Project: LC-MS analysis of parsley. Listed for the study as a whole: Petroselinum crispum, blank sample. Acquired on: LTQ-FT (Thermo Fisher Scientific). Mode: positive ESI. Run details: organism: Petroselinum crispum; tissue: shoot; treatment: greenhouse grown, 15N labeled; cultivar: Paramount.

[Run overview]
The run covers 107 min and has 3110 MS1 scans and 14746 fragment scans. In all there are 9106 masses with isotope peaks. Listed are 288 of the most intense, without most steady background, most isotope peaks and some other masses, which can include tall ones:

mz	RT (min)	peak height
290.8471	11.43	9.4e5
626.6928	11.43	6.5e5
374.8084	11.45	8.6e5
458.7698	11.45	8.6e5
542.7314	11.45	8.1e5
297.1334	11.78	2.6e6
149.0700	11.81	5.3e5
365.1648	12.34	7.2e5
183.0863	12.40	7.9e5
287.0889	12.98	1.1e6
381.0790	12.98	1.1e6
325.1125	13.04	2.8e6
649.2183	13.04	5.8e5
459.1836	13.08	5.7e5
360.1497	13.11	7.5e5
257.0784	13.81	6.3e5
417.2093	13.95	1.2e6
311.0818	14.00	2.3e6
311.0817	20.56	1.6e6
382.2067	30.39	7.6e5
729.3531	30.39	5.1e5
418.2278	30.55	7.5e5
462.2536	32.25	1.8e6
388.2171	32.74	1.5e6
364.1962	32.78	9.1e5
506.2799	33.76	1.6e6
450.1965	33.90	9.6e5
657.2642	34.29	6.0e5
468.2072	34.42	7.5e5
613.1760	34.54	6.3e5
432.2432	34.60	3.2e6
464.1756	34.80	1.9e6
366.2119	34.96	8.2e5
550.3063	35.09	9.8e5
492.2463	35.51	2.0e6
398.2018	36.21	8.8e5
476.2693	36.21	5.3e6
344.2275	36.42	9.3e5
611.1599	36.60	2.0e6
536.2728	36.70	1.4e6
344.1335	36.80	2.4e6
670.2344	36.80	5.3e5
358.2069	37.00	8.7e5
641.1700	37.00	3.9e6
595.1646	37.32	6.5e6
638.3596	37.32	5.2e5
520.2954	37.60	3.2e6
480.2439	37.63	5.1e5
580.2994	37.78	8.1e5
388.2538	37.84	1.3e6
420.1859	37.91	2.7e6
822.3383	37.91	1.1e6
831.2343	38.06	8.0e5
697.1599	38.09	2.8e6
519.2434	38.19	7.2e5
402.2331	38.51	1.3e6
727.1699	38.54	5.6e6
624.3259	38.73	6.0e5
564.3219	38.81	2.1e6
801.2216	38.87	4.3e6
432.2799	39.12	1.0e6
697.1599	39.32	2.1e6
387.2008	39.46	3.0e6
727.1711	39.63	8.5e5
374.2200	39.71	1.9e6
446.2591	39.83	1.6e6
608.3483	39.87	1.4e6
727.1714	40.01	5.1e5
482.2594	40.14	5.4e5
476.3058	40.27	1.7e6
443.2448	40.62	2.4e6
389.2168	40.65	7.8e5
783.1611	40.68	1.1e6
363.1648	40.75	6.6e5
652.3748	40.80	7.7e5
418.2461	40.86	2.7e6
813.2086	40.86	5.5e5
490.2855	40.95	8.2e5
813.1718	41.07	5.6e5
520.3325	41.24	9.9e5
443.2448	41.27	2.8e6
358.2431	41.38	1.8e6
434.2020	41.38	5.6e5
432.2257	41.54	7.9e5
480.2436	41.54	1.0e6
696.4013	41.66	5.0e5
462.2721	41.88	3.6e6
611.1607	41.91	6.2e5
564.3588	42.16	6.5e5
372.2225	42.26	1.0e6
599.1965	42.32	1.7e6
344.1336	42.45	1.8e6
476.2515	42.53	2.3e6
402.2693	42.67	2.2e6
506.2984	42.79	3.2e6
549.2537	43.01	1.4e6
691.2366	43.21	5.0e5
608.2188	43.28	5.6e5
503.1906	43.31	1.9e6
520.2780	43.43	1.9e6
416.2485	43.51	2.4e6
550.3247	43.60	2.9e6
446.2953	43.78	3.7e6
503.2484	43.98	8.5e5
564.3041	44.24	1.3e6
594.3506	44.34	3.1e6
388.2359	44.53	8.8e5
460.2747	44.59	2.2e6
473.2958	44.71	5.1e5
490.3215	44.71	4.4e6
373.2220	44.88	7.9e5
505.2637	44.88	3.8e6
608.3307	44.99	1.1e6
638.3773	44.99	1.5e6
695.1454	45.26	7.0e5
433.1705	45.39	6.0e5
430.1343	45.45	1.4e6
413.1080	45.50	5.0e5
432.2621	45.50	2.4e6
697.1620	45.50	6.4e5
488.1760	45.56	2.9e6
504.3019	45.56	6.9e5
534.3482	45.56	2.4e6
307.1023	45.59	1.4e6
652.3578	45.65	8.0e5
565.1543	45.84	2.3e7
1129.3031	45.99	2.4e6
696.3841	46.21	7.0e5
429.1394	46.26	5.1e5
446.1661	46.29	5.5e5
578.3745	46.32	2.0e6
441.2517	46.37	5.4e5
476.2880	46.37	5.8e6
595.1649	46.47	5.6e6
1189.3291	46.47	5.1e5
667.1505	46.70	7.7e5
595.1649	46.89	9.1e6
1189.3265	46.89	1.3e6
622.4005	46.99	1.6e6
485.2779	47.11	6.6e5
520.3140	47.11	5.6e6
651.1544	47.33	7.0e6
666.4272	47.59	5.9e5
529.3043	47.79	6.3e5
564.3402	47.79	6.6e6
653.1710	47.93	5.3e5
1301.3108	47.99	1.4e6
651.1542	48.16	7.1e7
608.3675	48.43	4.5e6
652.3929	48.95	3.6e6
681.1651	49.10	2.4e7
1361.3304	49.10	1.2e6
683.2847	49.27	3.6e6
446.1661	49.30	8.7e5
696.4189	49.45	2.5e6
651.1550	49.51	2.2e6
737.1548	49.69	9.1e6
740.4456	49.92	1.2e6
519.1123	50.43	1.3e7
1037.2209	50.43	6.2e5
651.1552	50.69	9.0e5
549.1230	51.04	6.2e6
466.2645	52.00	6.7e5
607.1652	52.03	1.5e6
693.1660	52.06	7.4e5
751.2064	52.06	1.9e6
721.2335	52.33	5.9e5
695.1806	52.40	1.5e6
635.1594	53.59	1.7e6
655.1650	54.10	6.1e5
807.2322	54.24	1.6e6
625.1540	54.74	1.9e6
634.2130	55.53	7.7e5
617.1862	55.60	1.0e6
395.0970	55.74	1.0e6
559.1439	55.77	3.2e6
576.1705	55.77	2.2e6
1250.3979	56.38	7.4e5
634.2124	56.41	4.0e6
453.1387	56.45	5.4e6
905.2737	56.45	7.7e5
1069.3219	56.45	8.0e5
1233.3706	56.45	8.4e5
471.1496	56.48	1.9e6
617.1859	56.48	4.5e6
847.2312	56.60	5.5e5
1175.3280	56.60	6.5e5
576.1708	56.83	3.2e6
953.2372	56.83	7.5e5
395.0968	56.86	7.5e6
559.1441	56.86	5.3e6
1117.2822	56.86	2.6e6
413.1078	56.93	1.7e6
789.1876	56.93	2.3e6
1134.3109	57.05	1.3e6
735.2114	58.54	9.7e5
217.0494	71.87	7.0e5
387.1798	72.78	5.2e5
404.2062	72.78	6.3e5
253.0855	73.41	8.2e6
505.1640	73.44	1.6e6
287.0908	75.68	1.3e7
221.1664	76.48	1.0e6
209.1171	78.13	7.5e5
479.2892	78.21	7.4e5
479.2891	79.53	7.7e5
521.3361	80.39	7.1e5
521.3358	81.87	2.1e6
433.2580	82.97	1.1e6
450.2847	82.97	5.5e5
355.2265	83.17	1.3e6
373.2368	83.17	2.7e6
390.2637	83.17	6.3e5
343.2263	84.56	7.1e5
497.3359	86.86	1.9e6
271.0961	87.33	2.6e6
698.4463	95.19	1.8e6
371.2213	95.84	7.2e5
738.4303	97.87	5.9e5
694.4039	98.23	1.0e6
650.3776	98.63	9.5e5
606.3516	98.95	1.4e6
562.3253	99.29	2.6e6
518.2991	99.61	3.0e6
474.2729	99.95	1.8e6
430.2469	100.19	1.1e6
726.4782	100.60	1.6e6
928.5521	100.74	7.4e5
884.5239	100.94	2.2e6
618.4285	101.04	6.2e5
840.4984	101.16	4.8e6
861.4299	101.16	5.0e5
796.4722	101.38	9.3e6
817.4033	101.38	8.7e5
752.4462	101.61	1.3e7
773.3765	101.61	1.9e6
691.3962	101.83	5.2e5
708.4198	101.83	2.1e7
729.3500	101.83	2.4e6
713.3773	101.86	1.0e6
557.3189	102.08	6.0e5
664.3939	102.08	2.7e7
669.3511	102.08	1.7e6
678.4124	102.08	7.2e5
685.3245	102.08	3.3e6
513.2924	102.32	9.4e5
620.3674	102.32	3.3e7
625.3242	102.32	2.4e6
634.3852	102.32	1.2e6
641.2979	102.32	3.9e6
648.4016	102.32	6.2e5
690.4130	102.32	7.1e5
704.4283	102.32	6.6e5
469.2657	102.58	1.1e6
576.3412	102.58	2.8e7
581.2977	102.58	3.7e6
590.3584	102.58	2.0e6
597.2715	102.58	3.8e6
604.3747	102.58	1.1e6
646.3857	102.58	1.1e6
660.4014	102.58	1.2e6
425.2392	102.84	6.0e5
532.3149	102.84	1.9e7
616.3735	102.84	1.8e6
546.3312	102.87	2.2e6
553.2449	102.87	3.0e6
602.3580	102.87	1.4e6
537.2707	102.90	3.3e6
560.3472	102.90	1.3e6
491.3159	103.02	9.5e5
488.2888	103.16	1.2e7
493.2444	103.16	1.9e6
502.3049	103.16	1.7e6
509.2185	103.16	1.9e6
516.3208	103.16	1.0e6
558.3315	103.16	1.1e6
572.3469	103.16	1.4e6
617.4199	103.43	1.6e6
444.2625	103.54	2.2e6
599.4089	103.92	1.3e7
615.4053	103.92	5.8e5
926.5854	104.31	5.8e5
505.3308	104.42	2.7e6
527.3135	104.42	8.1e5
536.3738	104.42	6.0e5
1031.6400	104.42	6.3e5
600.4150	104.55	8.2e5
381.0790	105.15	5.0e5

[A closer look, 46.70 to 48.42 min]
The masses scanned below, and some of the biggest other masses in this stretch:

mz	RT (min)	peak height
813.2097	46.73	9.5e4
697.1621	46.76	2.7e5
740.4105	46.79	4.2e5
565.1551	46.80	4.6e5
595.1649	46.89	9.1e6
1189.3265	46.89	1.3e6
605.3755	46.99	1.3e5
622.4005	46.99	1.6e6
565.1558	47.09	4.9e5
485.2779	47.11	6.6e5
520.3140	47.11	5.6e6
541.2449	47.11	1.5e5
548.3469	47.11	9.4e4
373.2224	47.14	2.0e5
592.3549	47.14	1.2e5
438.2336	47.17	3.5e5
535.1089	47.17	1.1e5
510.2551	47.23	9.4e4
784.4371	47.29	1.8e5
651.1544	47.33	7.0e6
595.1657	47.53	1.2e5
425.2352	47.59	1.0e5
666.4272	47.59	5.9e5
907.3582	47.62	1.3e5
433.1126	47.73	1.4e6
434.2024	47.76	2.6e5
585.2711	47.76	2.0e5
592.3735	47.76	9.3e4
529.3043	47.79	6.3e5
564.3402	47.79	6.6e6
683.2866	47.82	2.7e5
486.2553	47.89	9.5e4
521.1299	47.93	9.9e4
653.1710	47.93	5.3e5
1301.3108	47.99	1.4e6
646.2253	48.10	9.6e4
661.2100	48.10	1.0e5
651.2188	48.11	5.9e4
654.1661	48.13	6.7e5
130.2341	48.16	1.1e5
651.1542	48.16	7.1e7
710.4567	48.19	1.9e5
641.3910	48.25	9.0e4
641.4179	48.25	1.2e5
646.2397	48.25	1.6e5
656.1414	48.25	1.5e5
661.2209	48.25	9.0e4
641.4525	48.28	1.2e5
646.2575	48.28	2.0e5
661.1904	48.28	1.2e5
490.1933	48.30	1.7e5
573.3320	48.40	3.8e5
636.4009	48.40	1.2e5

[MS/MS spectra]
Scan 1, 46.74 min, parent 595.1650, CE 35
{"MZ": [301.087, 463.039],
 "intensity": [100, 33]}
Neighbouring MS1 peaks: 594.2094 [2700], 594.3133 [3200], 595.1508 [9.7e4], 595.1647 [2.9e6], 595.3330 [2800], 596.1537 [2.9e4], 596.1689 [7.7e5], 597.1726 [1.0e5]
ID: Composition C27H31O15+; not identified further. This scan alone may not settle the call. Estimated probability 0.95.
Peak formulas, by exact mass: 301.087 C20H13O3+

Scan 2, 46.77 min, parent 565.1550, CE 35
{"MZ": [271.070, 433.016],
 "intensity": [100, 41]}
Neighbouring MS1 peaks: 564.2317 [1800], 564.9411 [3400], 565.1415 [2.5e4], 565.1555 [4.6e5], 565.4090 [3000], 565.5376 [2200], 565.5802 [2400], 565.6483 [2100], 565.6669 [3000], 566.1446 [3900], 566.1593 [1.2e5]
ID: Ion formula probably C26H29O14+. This scan alone may not settle the call. Some main peaks are unassigned, so the spectrum may be mixed.

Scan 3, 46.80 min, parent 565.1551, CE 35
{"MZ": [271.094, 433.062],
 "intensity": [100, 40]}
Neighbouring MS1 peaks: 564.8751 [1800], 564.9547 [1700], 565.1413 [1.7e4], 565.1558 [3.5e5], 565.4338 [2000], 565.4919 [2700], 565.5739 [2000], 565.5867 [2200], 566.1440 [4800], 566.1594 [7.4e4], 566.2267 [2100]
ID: Ion formula probably C26H29O14+. This scan alone may not settle the call.

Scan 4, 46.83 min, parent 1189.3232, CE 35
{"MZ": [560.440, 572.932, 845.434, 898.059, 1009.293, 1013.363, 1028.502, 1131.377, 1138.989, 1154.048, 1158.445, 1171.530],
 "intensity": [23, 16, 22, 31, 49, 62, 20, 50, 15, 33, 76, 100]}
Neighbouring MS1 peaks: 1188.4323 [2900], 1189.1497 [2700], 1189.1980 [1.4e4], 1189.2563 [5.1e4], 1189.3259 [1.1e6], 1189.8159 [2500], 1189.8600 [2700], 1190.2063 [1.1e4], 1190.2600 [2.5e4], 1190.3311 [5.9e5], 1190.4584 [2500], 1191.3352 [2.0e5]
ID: Ion formula probably C54H61O30+. This scan alone may not settle the call. Some main peaks are unassigned, so the spectrum may be mixed.

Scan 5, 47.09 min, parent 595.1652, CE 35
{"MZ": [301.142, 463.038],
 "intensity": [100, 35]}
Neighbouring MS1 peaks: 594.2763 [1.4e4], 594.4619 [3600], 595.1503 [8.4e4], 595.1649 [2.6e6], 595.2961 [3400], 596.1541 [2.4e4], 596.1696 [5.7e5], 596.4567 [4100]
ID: Ion formula probably C27H31O15+. This scan alone may not settle the call. Estimated probability 0.85.
Peak formulas, by exact mass: 301.142 C18H21O4+

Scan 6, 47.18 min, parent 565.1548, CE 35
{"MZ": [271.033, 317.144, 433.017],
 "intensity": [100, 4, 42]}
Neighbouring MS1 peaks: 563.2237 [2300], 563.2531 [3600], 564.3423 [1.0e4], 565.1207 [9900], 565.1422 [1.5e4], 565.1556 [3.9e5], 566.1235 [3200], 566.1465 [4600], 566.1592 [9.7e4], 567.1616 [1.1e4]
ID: Ion formula probably C26H29O14+. This scan alone may not settle the call. Some main peaks are unassigned, so the spectrum may be mixed.

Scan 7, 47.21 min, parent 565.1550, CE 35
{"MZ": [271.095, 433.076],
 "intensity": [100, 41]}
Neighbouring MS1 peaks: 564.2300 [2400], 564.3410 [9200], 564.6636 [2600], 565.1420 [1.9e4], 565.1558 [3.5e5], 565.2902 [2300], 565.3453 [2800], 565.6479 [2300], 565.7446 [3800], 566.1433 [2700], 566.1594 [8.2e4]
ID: Ion formula probably C26H29O14+. This scan alone may not settle the call.

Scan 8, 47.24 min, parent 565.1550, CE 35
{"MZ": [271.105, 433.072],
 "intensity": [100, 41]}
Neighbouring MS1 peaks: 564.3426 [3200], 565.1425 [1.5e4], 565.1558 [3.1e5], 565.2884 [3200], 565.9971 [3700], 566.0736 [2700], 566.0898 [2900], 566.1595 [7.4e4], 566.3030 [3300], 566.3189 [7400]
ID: Composition C26H29O14+; not identified further. This scan alone may not settle the call. Some main peaks are unassigned, so the spectrum may be mixed.

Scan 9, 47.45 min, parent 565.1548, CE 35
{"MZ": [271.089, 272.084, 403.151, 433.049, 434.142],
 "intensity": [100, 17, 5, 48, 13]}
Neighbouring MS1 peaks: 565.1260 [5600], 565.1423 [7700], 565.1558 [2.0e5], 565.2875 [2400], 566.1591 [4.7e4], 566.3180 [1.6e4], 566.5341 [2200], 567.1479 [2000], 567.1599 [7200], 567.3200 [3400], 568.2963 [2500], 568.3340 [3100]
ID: Ion formula probably C26H29O14+. This scan alone may not settle the call. Some main peaks are unassigned, so the spectrum may be mixed.

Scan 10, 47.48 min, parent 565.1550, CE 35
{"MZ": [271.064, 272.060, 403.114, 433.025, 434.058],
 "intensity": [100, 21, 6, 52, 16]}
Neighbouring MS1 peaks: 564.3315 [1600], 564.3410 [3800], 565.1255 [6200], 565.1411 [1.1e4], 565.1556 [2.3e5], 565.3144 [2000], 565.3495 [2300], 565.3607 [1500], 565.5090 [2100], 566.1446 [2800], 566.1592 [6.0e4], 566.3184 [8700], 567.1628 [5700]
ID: Ion formula probably C26H29O14+. This scan alone may not settle the call.

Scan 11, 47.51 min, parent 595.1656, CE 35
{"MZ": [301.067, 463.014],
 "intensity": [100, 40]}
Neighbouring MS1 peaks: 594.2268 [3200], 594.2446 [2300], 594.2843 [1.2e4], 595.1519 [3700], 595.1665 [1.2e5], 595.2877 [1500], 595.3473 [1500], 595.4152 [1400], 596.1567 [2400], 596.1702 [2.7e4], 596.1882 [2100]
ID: Composition C27H31O15+; not identified further. This scan alone may not settle the call.

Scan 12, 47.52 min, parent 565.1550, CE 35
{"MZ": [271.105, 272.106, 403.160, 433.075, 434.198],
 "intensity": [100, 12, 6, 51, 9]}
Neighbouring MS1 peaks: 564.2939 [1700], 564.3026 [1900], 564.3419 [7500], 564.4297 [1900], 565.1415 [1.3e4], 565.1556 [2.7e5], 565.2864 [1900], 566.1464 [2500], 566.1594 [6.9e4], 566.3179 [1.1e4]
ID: Ion formula probably C26H29O14+. This scan alone may not settle the call. Some main peaks are unassigned, so the spectrum may be mixed.

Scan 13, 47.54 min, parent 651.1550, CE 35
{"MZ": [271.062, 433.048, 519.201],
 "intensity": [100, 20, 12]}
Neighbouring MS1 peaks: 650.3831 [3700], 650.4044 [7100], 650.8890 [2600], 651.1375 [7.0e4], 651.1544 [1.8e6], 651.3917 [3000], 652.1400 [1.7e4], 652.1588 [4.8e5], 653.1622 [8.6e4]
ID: Ranked ion formulas (unconfirmed): C21H37N2O17P2+, score 0.16. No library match.

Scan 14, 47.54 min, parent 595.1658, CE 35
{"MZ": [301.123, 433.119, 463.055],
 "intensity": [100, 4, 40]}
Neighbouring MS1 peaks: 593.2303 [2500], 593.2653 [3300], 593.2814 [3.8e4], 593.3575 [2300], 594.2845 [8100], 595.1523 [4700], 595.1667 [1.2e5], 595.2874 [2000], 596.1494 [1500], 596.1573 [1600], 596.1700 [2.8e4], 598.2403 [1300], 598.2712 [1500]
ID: Composition C27H31O15+; not identified further. This scan alone may not settle the call. Estimated probability 0.97.
Peak formulas, by exact mass: 301.123 C21H17O2+

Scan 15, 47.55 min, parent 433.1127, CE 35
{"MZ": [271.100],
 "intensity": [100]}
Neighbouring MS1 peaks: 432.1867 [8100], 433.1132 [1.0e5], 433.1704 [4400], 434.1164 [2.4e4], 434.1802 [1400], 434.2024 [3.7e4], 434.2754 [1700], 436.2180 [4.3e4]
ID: Ion formula probably C21H21O10+. This scan alone may not settle the call.

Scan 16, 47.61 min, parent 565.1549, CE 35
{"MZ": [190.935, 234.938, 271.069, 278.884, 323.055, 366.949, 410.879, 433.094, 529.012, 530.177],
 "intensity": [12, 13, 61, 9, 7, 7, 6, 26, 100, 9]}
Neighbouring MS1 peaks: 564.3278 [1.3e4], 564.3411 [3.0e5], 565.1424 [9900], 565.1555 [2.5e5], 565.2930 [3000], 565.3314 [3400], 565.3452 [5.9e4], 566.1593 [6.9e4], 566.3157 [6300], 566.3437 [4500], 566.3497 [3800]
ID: Ion formula probably C26H29O14+. This scan alone may not settle the call. Some main peaks are unassigned, so the spectrum may be mixed.

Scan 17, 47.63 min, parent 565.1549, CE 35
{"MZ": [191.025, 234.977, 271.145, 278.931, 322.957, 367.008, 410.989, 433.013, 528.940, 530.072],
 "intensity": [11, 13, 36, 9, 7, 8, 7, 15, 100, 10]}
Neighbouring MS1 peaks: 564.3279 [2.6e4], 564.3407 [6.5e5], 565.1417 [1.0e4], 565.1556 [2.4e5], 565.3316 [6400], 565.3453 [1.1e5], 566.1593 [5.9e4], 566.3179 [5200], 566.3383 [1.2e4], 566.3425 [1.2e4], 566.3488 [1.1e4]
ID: Composition C26H29O14+; not identified further. This scan alone may not settle the call. Some main peaks are unassigned, so the spectrum may be mixed.

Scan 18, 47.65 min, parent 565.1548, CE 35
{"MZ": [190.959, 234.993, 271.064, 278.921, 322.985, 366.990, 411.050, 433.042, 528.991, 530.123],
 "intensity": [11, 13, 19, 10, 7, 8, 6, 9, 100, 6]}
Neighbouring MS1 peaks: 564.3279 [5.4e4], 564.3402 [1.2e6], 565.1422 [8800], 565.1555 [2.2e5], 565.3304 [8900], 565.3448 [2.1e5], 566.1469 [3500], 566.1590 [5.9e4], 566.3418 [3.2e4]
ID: Composition C26H29O14+; not identified further. This scan alone may not settle the call. Some main peaks are unassigned, so the spectrum may be mixed. The spectrum may be mixed.

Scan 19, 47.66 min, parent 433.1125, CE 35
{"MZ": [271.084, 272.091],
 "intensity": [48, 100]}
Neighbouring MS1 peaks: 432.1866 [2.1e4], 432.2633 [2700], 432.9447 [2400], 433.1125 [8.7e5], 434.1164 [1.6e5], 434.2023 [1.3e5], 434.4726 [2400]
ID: Ion formula probably C21H21O10+. This scan alone may not settle the call.

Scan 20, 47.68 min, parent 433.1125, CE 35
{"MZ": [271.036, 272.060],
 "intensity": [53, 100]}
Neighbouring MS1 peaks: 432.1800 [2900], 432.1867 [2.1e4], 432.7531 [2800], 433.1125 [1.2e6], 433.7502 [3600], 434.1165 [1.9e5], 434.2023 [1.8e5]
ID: Ion formula probably C21H21O10+. This scan alone may not settle the call. Some main peaks are unassigned, so the spectrum may be mixed.

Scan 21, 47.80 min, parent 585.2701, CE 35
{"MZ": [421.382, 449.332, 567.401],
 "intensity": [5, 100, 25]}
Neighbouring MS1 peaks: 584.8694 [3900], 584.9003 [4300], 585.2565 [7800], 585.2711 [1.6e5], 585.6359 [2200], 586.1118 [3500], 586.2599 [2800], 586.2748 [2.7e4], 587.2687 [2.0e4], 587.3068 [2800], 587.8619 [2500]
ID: Ranked ion formulas (unconfirmed): C23H46N4O9PS+, score 0.27. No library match.

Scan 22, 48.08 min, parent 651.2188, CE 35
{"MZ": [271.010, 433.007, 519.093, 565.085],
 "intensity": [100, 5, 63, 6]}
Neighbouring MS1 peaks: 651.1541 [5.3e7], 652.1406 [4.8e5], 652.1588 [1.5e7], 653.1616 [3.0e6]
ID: Ranked ion formulas (unconfirmed): C33H35N2O12+, score 0.25. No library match. The spectrum may be mixed.

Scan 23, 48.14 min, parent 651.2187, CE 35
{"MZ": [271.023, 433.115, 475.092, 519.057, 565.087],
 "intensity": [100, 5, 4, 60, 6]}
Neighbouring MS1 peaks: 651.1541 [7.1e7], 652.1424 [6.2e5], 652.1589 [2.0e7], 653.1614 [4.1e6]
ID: Ranked ion formulas (unconfirmed): C33H35N2O12+, score 0.17. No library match. The spectrum may be mixed.

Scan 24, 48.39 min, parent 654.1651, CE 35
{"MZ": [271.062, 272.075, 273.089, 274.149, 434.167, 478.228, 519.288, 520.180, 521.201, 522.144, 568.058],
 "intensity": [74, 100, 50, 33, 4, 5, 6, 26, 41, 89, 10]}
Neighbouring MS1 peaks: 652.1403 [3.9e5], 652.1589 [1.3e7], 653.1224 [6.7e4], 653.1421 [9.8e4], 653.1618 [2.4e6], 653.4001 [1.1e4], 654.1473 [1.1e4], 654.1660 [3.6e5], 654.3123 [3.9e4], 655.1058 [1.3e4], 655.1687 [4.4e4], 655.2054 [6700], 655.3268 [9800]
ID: Ranked ion formulas (unconfirmed): C20H38N3O17P2+, score 0.35. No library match.

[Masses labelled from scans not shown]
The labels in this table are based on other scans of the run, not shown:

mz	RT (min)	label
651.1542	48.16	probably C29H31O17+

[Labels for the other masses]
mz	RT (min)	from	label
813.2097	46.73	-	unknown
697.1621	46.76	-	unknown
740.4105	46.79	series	likely an ethoxylated polymer, one of a series with steps of C2H4O
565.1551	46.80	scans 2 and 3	tentatively C26H29O14+ (the spectrum may be mixed)
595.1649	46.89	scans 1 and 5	probably C27H31O15+
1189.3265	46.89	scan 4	tentatively C54H61O30+ (the spectrum may be mixed)
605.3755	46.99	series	likely an ethoxylated polymer, one of a series with steps of C2H4O
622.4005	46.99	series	likely an ethoxylated polymer, one of a series with steps of C2H4O
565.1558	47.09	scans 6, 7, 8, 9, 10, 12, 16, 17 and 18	tentatively C26H29O14+ (the spectrum may be mixed)
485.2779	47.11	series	likely an ethoxylated polymer, one of a series with steps of C2H4O
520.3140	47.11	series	likely an ethoxylated polymer, one of a series with steps of C2H4O
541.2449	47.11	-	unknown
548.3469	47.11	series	likely an ethoxylated polymer, one of a series with steps of C2H4O
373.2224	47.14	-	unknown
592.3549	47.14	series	likely an ethoxylated polymer, one of a series with steps of C2H4O
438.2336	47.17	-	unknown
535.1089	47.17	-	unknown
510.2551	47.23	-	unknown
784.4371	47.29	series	likely an ethoxylated polymer, one of a series with steps of C2H4O
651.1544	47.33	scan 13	unknown
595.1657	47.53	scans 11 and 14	probably C27H31O15+
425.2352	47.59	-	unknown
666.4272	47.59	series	likely an ethoxylated polymer, one of a series with steps of C2H4O
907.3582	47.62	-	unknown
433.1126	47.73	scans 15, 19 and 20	tentatively C21H21O10+
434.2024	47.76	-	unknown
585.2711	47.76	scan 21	unknown
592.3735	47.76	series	likely an ethoxylated polymer, one of a series with steps of C2H4O
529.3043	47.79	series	likely an ethoxylated polymer, one of a series with steps of C2H4O
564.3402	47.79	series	likely an ethoxylated polymer, one of a series with steps of C2H4O
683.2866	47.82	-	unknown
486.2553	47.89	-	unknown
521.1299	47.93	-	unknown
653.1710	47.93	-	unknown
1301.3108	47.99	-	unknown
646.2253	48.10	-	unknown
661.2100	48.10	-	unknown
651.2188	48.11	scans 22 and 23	unknown
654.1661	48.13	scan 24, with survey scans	probably an isotope peak of 651.1542
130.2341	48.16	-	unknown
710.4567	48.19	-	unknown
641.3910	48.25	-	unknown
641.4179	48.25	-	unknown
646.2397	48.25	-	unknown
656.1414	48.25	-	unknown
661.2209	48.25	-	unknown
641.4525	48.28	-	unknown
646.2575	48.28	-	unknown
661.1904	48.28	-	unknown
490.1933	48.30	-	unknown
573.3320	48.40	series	likely an ethoxylated polymer, one of a series with steps of C2H4O
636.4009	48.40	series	likely an ethoxylated polymer, one of a series with steps of C2H4O